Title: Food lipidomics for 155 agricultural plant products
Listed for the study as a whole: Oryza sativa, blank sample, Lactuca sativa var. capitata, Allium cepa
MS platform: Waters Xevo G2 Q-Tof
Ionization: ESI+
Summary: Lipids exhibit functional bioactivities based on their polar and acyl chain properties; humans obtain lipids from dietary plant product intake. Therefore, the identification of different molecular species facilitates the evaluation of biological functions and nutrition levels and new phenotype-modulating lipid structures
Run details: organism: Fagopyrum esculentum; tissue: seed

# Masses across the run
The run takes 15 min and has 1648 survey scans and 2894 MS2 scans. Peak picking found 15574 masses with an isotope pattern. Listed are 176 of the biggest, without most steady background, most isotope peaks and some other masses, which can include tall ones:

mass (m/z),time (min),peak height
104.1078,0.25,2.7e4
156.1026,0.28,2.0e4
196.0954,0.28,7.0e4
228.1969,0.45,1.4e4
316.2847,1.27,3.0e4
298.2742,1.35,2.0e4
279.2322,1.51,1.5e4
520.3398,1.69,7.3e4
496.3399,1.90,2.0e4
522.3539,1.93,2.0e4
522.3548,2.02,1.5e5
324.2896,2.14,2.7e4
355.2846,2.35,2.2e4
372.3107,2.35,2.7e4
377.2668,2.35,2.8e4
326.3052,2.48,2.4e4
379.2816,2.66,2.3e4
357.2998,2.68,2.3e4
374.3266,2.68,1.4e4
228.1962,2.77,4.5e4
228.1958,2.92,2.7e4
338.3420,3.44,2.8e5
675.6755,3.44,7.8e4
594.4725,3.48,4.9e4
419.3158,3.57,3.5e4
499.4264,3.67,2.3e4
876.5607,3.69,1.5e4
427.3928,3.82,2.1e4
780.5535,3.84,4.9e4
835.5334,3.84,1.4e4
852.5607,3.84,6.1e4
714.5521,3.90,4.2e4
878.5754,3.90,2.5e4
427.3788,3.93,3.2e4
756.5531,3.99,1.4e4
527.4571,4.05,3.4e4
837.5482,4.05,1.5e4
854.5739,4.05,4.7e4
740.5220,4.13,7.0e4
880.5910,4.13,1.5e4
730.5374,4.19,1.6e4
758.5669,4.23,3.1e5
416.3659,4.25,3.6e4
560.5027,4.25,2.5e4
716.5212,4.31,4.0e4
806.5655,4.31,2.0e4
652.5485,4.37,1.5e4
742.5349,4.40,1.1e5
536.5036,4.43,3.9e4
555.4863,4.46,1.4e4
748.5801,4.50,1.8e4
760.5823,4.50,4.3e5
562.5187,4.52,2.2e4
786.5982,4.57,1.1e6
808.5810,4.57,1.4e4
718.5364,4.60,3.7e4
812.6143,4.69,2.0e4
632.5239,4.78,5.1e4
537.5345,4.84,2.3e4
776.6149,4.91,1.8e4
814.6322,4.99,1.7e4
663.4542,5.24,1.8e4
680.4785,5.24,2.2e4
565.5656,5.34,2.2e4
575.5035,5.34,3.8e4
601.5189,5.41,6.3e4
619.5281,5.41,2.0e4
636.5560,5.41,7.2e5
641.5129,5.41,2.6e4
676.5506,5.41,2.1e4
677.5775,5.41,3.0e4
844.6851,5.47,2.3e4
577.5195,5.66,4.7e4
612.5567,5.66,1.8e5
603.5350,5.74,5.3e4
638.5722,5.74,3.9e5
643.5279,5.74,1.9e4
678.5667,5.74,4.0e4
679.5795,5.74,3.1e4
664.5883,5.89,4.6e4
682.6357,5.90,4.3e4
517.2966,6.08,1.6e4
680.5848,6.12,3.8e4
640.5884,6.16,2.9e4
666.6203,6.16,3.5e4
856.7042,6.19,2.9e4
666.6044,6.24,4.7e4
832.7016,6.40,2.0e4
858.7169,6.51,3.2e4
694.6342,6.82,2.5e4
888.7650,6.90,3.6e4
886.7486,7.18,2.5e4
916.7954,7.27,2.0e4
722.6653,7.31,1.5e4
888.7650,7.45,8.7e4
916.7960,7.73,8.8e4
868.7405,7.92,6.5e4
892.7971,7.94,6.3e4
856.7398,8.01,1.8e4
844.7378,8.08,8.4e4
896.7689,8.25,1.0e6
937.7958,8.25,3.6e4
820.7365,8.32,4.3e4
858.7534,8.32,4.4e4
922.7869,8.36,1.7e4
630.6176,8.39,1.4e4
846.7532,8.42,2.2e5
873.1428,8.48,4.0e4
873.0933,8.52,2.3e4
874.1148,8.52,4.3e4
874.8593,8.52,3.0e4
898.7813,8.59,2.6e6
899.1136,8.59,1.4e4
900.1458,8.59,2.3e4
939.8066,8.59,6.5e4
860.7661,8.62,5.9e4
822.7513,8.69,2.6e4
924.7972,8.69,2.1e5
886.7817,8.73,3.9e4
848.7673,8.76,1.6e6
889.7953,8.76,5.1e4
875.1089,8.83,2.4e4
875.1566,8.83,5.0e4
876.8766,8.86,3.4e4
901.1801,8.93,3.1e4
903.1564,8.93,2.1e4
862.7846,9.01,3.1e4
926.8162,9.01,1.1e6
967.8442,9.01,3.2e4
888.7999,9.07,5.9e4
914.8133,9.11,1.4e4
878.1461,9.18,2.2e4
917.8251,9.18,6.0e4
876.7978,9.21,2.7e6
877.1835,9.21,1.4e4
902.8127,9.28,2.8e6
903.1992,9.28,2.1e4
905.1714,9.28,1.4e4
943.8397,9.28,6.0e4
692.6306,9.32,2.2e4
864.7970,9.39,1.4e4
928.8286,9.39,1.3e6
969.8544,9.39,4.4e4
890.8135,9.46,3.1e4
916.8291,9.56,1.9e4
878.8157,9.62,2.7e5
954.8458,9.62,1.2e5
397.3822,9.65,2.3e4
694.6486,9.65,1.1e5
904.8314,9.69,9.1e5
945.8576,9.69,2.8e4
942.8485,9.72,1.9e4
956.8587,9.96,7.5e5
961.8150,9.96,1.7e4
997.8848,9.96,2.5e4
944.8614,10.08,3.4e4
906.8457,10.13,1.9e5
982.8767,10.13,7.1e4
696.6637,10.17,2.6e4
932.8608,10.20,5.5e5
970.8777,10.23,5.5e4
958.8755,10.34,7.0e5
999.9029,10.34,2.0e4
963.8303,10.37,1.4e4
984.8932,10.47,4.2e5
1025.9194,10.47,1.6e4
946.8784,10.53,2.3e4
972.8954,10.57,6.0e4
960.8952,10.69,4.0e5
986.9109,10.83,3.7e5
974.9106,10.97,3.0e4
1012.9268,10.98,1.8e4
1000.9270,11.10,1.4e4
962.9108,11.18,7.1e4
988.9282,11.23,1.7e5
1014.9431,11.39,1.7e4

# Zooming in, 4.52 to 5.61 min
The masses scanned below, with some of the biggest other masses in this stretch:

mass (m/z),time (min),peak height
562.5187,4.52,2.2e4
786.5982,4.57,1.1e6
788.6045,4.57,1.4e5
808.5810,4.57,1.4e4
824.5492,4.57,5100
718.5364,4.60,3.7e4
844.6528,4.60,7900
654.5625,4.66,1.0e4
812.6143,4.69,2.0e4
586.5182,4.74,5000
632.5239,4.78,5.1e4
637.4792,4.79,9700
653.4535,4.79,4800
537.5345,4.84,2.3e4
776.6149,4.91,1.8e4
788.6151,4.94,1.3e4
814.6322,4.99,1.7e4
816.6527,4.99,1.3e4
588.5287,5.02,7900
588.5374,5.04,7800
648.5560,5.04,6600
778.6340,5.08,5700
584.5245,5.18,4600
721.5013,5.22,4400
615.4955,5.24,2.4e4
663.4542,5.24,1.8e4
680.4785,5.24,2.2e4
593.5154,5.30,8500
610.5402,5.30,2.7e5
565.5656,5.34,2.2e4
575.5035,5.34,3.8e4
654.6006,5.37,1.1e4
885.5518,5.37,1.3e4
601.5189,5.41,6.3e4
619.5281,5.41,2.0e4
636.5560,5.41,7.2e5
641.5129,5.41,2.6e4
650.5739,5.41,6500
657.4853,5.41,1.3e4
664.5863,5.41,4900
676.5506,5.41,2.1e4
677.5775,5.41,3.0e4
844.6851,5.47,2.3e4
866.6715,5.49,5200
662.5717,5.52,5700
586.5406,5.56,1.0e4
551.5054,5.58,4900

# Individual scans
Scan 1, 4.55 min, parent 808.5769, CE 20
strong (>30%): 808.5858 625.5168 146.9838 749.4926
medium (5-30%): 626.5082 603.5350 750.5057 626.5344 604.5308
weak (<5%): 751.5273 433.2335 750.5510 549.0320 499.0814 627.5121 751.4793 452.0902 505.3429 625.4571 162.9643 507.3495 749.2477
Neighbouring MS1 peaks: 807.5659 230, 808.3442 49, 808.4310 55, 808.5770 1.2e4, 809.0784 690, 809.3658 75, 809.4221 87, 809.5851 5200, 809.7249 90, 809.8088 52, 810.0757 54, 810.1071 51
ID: Likely the lipid PC O-36:3;O (C44H84NO8P, [M+Na]+). This scan alone may not settle the call.
Annotated peaks:
- 146.9838 = C4H4O4P+
- 750.5057 = C40H74NNaO8P+
- 751.5273 = C41H77NaO8P+
- 808.5858 = C44H84NNaO8P+ precursor

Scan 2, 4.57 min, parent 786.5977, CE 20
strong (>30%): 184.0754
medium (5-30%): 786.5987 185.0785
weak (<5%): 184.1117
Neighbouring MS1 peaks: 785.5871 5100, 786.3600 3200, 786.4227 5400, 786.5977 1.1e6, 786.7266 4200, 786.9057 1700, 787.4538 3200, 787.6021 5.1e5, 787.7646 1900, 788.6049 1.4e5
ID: Appears at about the same time as scan 1, and together they fit one molecule, C44H84NO8P, as [M+Na]+ there and [M+H]+ here. That would make the ion C44H85NO8P+.
Annotated peaks:
- 184.0754 = C12H10NO+
- 786.5987 = C44H85NO8P+ precursor

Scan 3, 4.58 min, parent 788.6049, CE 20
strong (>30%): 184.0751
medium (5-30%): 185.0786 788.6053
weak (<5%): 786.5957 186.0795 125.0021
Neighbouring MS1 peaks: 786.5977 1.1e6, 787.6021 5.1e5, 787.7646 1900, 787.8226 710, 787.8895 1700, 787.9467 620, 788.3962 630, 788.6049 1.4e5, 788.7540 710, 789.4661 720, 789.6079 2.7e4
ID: Ion formula C44H85NO8P+; adduct and structure open. What was isolated is the M+2 isotope of that ion.

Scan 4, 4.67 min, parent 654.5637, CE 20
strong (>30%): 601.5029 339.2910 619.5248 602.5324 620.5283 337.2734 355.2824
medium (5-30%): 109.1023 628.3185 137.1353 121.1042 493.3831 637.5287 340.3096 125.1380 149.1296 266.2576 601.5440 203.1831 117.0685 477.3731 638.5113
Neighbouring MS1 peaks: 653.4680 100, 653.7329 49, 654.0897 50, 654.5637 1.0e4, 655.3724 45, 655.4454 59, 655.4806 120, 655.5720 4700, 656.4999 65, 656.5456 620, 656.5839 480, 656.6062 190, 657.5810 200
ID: Best ion formula, uncertain: C39H76NO6+.
Annotated peaks:
- 109.1023 = C8H13+
- 117.0685 = C9H9+
- 337.2734 = C21H37O3+
- 339.2910 = C21H39O3+
- 355.2824 = C21H39O4+
- 601.5440 = C36H73O6+
- 602.5324 = C35H72NO6+
- 619.5248 = C39H71O5+
- 620.5283 = C38H70NO5+

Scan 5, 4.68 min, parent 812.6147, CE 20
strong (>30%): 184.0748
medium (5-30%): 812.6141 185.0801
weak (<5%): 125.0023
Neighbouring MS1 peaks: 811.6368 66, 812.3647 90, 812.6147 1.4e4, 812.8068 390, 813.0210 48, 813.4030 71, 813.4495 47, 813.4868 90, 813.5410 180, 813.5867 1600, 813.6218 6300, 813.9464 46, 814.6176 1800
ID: [M+H]+ of PC 38:3, C46H86NO8P.

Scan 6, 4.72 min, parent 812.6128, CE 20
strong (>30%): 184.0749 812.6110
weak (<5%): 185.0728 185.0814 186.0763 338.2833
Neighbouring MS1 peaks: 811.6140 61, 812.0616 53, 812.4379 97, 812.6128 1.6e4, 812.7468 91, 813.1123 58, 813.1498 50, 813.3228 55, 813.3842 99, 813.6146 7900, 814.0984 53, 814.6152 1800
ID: [M+H]+ of PC 38:3, C46H86NO8P (rule-based lipid annotation). Only the total of carbons and double bonds is known.

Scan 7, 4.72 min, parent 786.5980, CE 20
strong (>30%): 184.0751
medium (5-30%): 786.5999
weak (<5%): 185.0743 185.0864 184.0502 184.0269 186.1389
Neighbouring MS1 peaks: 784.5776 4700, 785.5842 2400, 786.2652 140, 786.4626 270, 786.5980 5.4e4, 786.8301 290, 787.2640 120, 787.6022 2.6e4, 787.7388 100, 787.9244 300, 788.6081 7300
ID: Appears at about the same time as scan 1, and together they fit one molecule, C44H84NO8P, as [M+Na]+ there and [M+H]+ here. Lipid: PC 36:2 (C44H84NO8P, [M+H]+).

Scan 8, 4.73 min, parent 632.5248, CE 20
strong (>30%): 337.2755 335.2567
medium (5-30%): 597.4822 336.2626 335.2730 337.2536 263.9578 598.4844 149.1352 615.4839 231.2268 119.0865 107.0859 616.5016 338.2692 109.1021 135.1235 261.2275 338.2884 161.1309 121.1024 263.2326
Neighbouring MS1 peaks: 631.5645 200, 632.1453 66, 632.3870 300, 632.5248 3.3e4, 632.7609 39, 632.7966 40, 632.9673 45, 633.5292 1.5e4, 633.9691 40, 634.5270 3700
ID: Level 3: DG 18:2_18:3 | C39H66O5 | [M+NH4]+. Chain lengths come from the fragments; sn-positions and double-bond positions are open.
Annotated peaks:
- 107.0859 = C8H11+
- 109.1021 = C8H13+
- 119.0865 = C9H11+
- 121.1024 = C9H13+
- 161.1309 = C12H17+
- 335.2567 = C21H35O3+
- 335.2730 = C25H35+
- 337.2536 = C24H33O+
- 337.2755 = C21H37O3+
- 338.2692 = C20H36NO3+
- 597.4822 = C39H65O4+
- 598.4844 = C38H64NO4+

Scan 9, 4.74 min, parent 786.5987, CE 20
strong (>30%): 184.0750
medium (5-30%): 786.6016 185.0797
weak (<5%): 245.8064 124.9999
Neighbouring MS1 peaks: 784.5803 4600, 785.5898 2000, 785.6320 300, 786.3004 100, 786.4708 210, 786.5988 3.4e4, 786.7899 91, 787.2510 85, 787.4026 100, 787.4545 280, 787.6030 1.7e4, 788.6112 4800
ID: Appears at about the same time as scan 1, and together they fit one molecule, C44H84NO8P, as [M+Na]+ there and [M+H]+ here. The ion is then C44H85NO8P+.

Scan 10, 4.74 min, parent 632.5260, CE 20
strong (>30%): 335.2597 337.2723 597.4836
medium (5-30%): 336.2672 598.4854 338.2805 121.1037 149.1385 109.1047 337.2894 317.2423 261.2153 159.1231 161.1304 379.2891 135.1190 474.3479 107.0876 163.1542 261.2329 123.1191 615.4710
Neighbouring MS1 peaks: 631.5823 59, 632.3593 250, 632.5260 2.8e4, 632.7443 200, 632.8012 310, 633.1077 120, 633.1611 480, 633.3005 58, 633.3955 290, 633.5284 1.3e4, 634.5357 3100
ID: Ion formula C39H70NO5+; adduct and structure open.
Annotated peaks:
- 335.2597 = C21H35O3+
- 336.2672 = C24H34N+
- 337.2723 = C21H37O3+
- 337.2894 = C25H37+
- 597.4836 = C39H65O4+

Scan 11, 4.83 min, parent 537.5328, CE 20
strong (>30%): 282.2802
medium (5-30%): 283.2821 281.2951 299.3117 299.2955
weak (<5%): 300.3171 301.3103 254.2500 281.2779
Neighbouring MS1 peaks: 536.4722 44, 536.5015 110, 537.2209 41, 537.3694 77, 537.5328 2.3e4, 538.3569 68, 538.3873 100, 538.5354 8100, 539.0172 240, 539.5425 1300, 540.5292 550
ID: [M+H]+ of C34H68N2O2; a weak lead is N-[2-(hexadecanoylamino)ethyl]hexadecanamide, CCCCCCCCCCCCCCCC(=O)NCCNC(=O)CCCCCCCCCCCCCCC or something close to it.
Annotated peaks:
- 281.2951 = C18H37N2+
- 282.2802 = C18H36NO+
- 299.2955 = C19H39O2+
- 301.3103 = C19H41O2+

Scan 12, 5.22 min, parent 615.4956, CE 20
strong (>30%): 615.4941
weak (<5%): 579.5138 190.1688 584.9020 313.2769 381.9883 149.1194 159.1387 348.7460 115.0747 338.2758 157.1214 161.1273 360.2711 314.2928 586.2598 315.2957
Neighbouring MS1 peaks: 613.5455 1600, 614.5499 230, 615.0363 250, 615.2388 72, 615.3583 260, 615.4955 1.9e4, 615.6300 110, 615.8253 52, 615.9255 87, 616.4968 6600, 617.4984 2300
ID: Best ion formula, uncertain: C37H68NaO5+. This scan alone may not settle the call.

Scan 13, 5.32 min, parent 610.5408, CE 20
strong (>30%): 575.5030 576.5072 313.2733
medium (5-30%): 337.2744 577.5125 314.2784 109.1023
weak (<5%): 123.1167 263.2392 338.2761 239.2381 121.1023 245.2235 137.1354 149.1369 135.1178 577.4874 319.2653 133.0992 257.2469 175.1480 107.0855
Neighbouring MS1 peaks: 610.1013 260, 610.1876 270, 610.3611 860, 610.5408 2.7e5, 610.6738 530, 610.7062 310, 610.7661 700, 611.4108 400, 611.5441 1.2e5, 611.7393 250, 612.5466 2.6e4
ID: [M+NH4]+ of DG 16:0_18:2, C37H68O5 (rule-based lipid annotation).
Annotated peaks:
- 109.1023 = C8H13+
- 123.1167 = C9H15+
- 263.2392 = C18H31O+
- 313.2733 = C19H37O3+
- 337.2744 = C21H37O3+
- 575.5030 = C37H67O4+

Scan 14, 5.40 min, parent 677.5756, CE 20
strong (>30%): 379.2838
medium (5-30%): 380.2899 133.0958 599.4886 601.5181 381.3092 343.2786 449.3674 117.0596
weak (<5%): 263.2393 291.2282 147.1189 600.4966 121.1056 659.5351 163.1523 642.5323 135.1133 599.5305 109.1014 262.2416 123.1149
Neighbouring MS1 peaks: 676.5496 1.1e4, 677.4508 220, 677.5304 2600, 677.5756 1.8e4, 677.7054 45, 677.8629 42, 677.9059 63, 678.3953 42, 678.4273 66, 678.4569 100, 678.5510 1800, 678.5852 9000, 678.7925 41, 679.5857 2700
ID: Ion formula C41H77N2O5+; adduct and structure open. This ion alone may not settle the call.
Annotated peaks:
- 133.0958 = C5H13N2O2+
- 263.2393 = C18H31O+
- 291.2282 = C14H31N2O4+
- 379.2838 = C23H39O4+
- 381.3092 = C22H41N2O3+
- 601.5181 = C39H69O4+

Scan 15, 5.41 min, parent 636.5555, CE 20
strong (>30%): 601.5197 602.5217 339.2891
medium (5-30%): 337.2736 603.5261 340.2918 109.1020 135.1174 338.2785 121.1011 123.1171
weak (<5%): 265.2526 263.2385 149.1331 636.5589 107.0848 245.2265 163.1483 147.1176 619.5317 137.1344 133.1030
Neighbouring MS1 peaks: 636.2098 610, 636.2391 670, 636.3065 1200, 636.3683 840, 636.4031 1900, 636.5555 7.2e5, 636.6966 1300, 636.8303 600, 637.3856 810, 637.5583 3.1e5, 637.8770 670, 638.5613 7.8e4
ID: The fragments point to diacylglycerol: DG 18:1_18:2, C39H70O5, [M+NH4]+.
Annotated peaks:
- 109.1020 = C8H13+
- 121.1011 = C9H13+
- 123.1171 = C9H15+
- 135.1174 = C10H15+
- 263.2385 = C18H31O+
- 265.2526 = C18H33O+
- 337.2736 = C21H37O3+
- 339.2891 = C21H39O3+
- 601.5197 = C39H69O4+
- 636.5589 = C39H74NO5+ precursor

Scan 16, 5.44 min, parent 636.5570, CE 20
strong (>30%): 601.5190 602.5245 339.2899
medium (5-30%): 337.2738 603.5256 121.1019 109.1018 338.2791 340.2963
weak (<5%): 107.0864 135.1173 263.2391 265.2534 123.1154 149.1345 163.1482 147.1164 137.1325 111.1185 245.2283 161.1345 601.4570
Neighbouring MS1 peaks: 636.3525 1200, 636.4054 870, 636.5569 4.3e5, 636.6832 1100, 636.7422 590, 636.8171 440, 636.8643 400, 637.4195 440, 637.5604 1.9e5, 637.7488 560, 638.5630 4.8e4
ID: Lipid: DG 18:1_18:2 (C39H70O5, [M+NH4]+). Chain lengths come from the fragments; sn-positions and double-bond positions are open.
Annotated peaks:
- 107.0864 = C8H11+
- 109.1018 = C8H13+
- 121.1019 = C9H13+
- 135.1173 = C10H15+
- 263.2391 = C18H31O+
- 337.2738 = C21H37O3+
- 339.2899 = C21H39O3+
- 601.5190 = C39H69O4+

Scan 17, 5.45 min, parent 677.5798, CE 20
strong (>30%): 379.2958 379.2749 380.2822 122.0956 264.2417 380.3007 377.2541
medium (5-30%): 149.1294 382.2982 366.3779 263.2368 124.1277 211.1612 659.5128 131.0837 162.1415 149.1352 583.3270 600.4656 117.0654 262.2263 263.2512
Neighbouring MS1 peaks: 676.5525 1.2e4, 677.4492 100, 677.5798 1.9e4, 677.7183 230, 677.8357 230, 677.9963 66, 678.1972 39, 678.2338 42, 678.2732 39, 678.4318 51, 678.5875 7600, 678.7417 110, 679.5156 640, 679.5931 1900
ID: Ion formula C41H77N2O5+; adduct and structure open. This ion alone may not settle the call.
Annotated peaks:
- 117.0654 = C4H9N2O2+
- 122.0956 = C8H12N+
- 149.1294 = C6H17N2O2+
- 263.2368 = C18H31O+
- 379.2958 = C22H39N2O3+
- 380.2822 = C22H38NO4+
- 382.2982 = C22H40NO4+

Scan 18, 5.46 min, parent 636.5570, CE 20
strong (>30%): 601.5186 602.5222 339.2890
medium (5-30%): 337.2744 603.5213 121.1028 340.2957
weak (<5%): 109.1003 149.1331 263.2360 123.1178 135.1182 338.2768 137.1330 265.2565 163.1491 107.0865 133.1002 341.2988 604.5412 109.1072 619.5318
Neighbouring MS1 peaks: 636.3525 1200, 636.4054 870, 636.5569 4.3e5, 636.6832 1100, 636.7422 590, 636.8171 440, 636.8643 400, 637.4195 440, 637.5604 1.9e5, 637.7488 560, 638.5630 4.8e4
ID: diacylglycerol; DG 18:1_18:2; C39H70O5; [M+NH4]+.
Annotated peaks:
- 109.1003 = C8H13+
- 121.1028 = C9H13+
- 337.2744 = C21H37O3+
- 339.2890 = C21H39O3+
- 601.5186 = C39H69O4+

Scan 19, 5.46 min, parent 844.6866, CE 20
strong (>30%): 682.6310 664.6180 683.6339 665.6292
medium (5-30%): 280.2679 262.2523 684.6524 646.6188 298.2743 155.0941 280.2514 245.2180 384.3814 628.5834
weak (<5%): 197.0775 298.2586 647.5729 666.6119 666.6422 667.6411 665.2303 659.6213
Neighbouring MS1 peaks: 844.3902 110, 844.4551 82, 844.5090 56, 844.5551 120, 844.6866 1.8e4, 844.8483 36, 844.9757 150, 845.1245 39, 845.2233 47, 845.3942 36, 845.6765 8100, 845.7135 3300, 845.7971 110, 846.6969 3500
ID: C48H94NO10+; most likely C48H93NO10 as [M+H]+. No structure assigned. Likely class: Sphingolipids.
Annotated peaks:
- 262.2523 = C18H32N+
- 298.2743 = C18H36NO2+
- 384.3814 = C24H50NO2+
- 628.5834 = C38H78NO5+
- 646.6188 = C42H80NO3+
- 664.6180 = C42H82NO4+
- 682.6310 = C42H84NO5+
- 683.6339 = C46H83O3+
- 684.6524 = C42H86NO5+

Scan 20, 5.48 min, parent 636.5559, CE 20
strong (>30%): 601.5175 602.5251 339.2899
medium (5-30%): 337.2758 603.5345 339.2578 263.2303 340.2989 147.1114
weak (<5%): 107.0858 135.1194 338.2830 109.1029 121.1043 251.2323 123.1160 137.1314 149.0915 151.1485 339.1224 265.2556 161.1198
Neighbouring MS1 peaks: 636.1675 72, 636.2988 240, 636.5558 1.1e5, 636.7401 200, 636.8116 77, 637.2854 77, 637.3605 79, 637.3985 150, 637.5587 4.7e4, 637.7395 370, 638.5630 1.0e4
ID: Lipid: DG 18:1_18:2 (C39H70O5, [M+NH4]+).
Annotated peaks:
- 107.0858 = C8H11+
- 337.2758 = C21H37O3+
- 338.2830 = C24H36N+
- 339.2899 = C21H39O3+
- 340.2989 = C24H38N+
- 601.5175 = C39H69O4+

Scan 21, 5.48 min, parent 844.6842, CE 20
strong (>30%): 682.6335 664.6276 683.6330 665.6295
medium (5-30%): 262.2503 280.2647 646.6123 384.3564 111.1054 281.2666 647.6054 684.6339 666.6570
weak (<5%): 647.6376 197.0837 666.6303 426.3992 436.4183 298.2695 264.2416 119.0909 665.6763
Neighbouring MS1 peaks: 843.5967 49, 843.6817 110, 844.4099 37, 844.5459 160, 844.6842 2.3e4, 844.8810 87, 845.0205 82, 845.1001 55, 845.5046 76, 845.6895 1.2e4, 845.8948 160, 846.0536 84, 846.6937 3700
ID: C48H94NO10+; most likely C48H93NO10 as [M+H]+. No structure assigned.
Annotated peaks:
- 262.2503 = C18H32N+
- 280.2647 = C18H34NO+
- 436.4183 = C28H54NO2+
- 646.6123 = C42H80NO3+
- 647.6376 = C43H83O3+
- 664.6276 = C42H82NO4+
- 666.6570 = C46H84NO+
- 682.6335 = C42H84NO5+
- 683.6330 = C46H83O3+

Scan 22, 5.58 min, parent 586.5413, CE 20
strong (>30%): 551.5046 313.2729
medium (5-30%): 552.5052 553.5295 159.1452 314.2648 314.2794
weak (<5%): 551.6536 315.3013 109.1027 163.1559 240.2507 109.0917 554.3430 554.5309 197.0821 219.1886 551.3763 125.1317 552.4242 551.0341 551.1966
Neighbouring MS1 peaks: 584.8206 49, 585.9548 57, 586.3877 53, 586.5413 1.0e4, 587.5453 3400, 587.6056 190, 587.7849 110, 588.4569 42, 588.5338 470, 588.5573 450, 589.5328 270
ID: Lipid: DG 16:0_16:0 (C35H68O5, [M+NH4]+). Branching and the place of the chain on the backbone are not determined.
Annotated peaks:
- 313.2729 = C19H37O3+
- 551.5046 = C35H67O4+

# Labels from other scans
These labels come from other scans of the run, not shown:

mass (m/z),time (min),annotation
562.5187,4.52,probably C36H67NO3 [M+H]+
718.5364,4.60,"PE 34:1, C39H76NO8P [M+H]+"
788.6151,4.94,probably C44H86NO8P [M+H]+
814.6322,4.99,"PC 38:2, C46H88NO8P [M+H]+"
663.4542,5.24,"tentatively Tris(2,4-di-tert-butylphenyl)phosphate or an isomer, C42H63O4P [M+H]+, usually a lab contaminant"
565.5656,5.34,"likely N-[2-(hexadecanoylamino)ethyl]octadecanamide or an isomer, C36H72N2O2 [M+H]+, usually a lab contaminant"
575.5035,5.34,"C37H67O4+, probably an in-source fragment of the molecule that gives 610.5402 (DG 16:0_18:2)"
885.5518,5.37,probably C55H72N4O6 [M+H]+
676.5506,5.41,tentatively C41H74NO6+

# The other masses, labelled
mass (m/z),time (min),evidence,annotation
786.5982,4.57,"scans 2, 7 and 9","PC 36:2, C44H84NO8P [M+H]+"
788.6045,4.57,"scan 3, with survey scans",probably an isotope peak of 786.5982
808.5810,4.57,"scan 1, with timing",probably [M+Na]+ of the molecule that gives 786.5982 (PC 36:2)
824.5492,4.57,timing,probably [M+K]+ of the molecule that gives 786.5982 (PC 36:2)
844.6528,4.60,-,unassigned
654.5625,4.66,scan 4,tentatively C39H76NO6+
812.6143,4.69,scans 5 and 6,"PC 38:3, C46H86NO8P [M+H]+"
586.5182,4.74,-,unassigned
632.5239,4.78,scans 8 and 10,"DG 18:2_18:3, C39H66O5 [M+NH4]+"
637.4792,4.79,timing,probably [M+Na]+ of the molecule that gives 632.5239 (DG 18:2_18:3)
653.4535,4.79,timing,probably [M+K]+ of the molecule that gives 632.5239 (DG 18:2_18:3)
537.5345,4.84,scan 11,"tentatively N-[2-(hexadecanoylamino)ethyl]hexadecanamide or an isomer, C34H68N2O2 [M+H]+, usually a lab contaminant"
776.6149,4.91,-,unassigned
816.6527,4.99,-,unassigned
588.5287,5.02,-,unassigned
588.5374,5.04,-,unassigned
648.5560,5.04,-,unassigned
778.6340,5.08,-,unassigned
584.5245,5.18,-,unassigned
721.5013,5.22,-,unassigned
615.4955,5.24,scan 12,tentatively C37H68NaO5+
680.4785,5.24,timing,"probably [M+NH4]+ of the molecule that gives 663.4542 (tentatively Tris(2,4-di-tert-butylphenyl)phosphate or an isomer), usually a lab contaminant"
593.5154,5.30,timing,probably [M+H]+ of the molecule that gives 610.5402 (DG 16:0_18:2)
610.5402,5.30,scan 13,"DG 16:0_18:2, C37H68O5 [M+NH4]+"
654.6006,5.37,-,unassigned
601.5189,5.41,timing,probably [M+H-H2O]+ of the molecule that gives 636.5560 (DG 18:1_18:2)
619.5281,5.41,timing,probably [M+H]+ of the molecule that gives 636.5560 (DG 18:1_18:2)
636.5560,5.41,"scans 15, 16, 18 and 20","DG 18:1_18:2, C39H70O5 [M+NH4]+"
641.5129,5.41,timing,probably [M+Na]+ of the molecule that gives 636.5560 (DG 18:1_18:2)
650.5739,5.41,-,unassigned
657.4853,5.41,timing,probably [M+K]+ of the molecule that gives 636.5560 (DG 18:1_18:2)
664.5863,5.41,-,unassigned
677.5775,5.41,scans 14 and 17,probably C41H77N2O5+
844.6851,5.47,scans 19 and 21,probably C48H93NO10 [M+H]+
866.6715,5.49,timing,probably [M+Na]+ of the molecule that gives 844.6851 (C48H93NO10)
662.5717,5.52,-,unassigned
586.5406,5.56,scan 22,"DG 16:0_16:0, C35H68O5 [M+NH4]+"
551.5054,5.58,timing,probably [M+H-H2O]+ of the molecule that gives 586.5406 (DG 16:0_16:0)

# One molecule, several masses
- At 4.57 min, 3 masses probably come from one molecule, PC 36:2 (C44H84NO8P): 786.5982 [M+H]+, 808.5810 [M+Na]+ and 824.5492 [M+K]+.
- At 4.78 min, 3 masses probably come from one molecule, DG 18:2_18:3 (C39H66O5): 632.5239 [M+NH4]+, 637.4792 [M+Na]+ and 653.4535 [M+K]+.
- At 5.24 min, 2 masses probably come from one molecule, tentatively Tris(2,4-di-tert-butylphenyl)phosphate or an isomer (C42H63O4P), usually a lab contaminant: 663.4542 [M+H]+ and 680.4785 [M+NH4]+.
- At 5.30 min, 3 masses probably come from one molecule, DG 16:0_18:2 (C37H68O5): 610.5402 [M+NH4]+, 593.5154 [M+H]+ and 575.5035 fragment.
- At 5.41 min, 5 masses probably come from one molecule, DG 18:1_18:2 (C39H70O5): 636.5560 [M+NH4]+, 619.5281 [M+H]+, 641.5129 [M+Na]+, 657.4853 [M+K]+ and 601.5189 [M+H-H2O]+.
- At 5.47 min, 2 masses probably come from one molecule, C48H93NO10: 844.6851 [M+H]+ and 866.6715 [M+Na]+.
- At 5.56 min, 2 masses probably come from one molecule, DG 16:0_16:0 (C35H68O5): 586.5406 [M+NH4]+ and 551.5054 [M+H-H2O]+.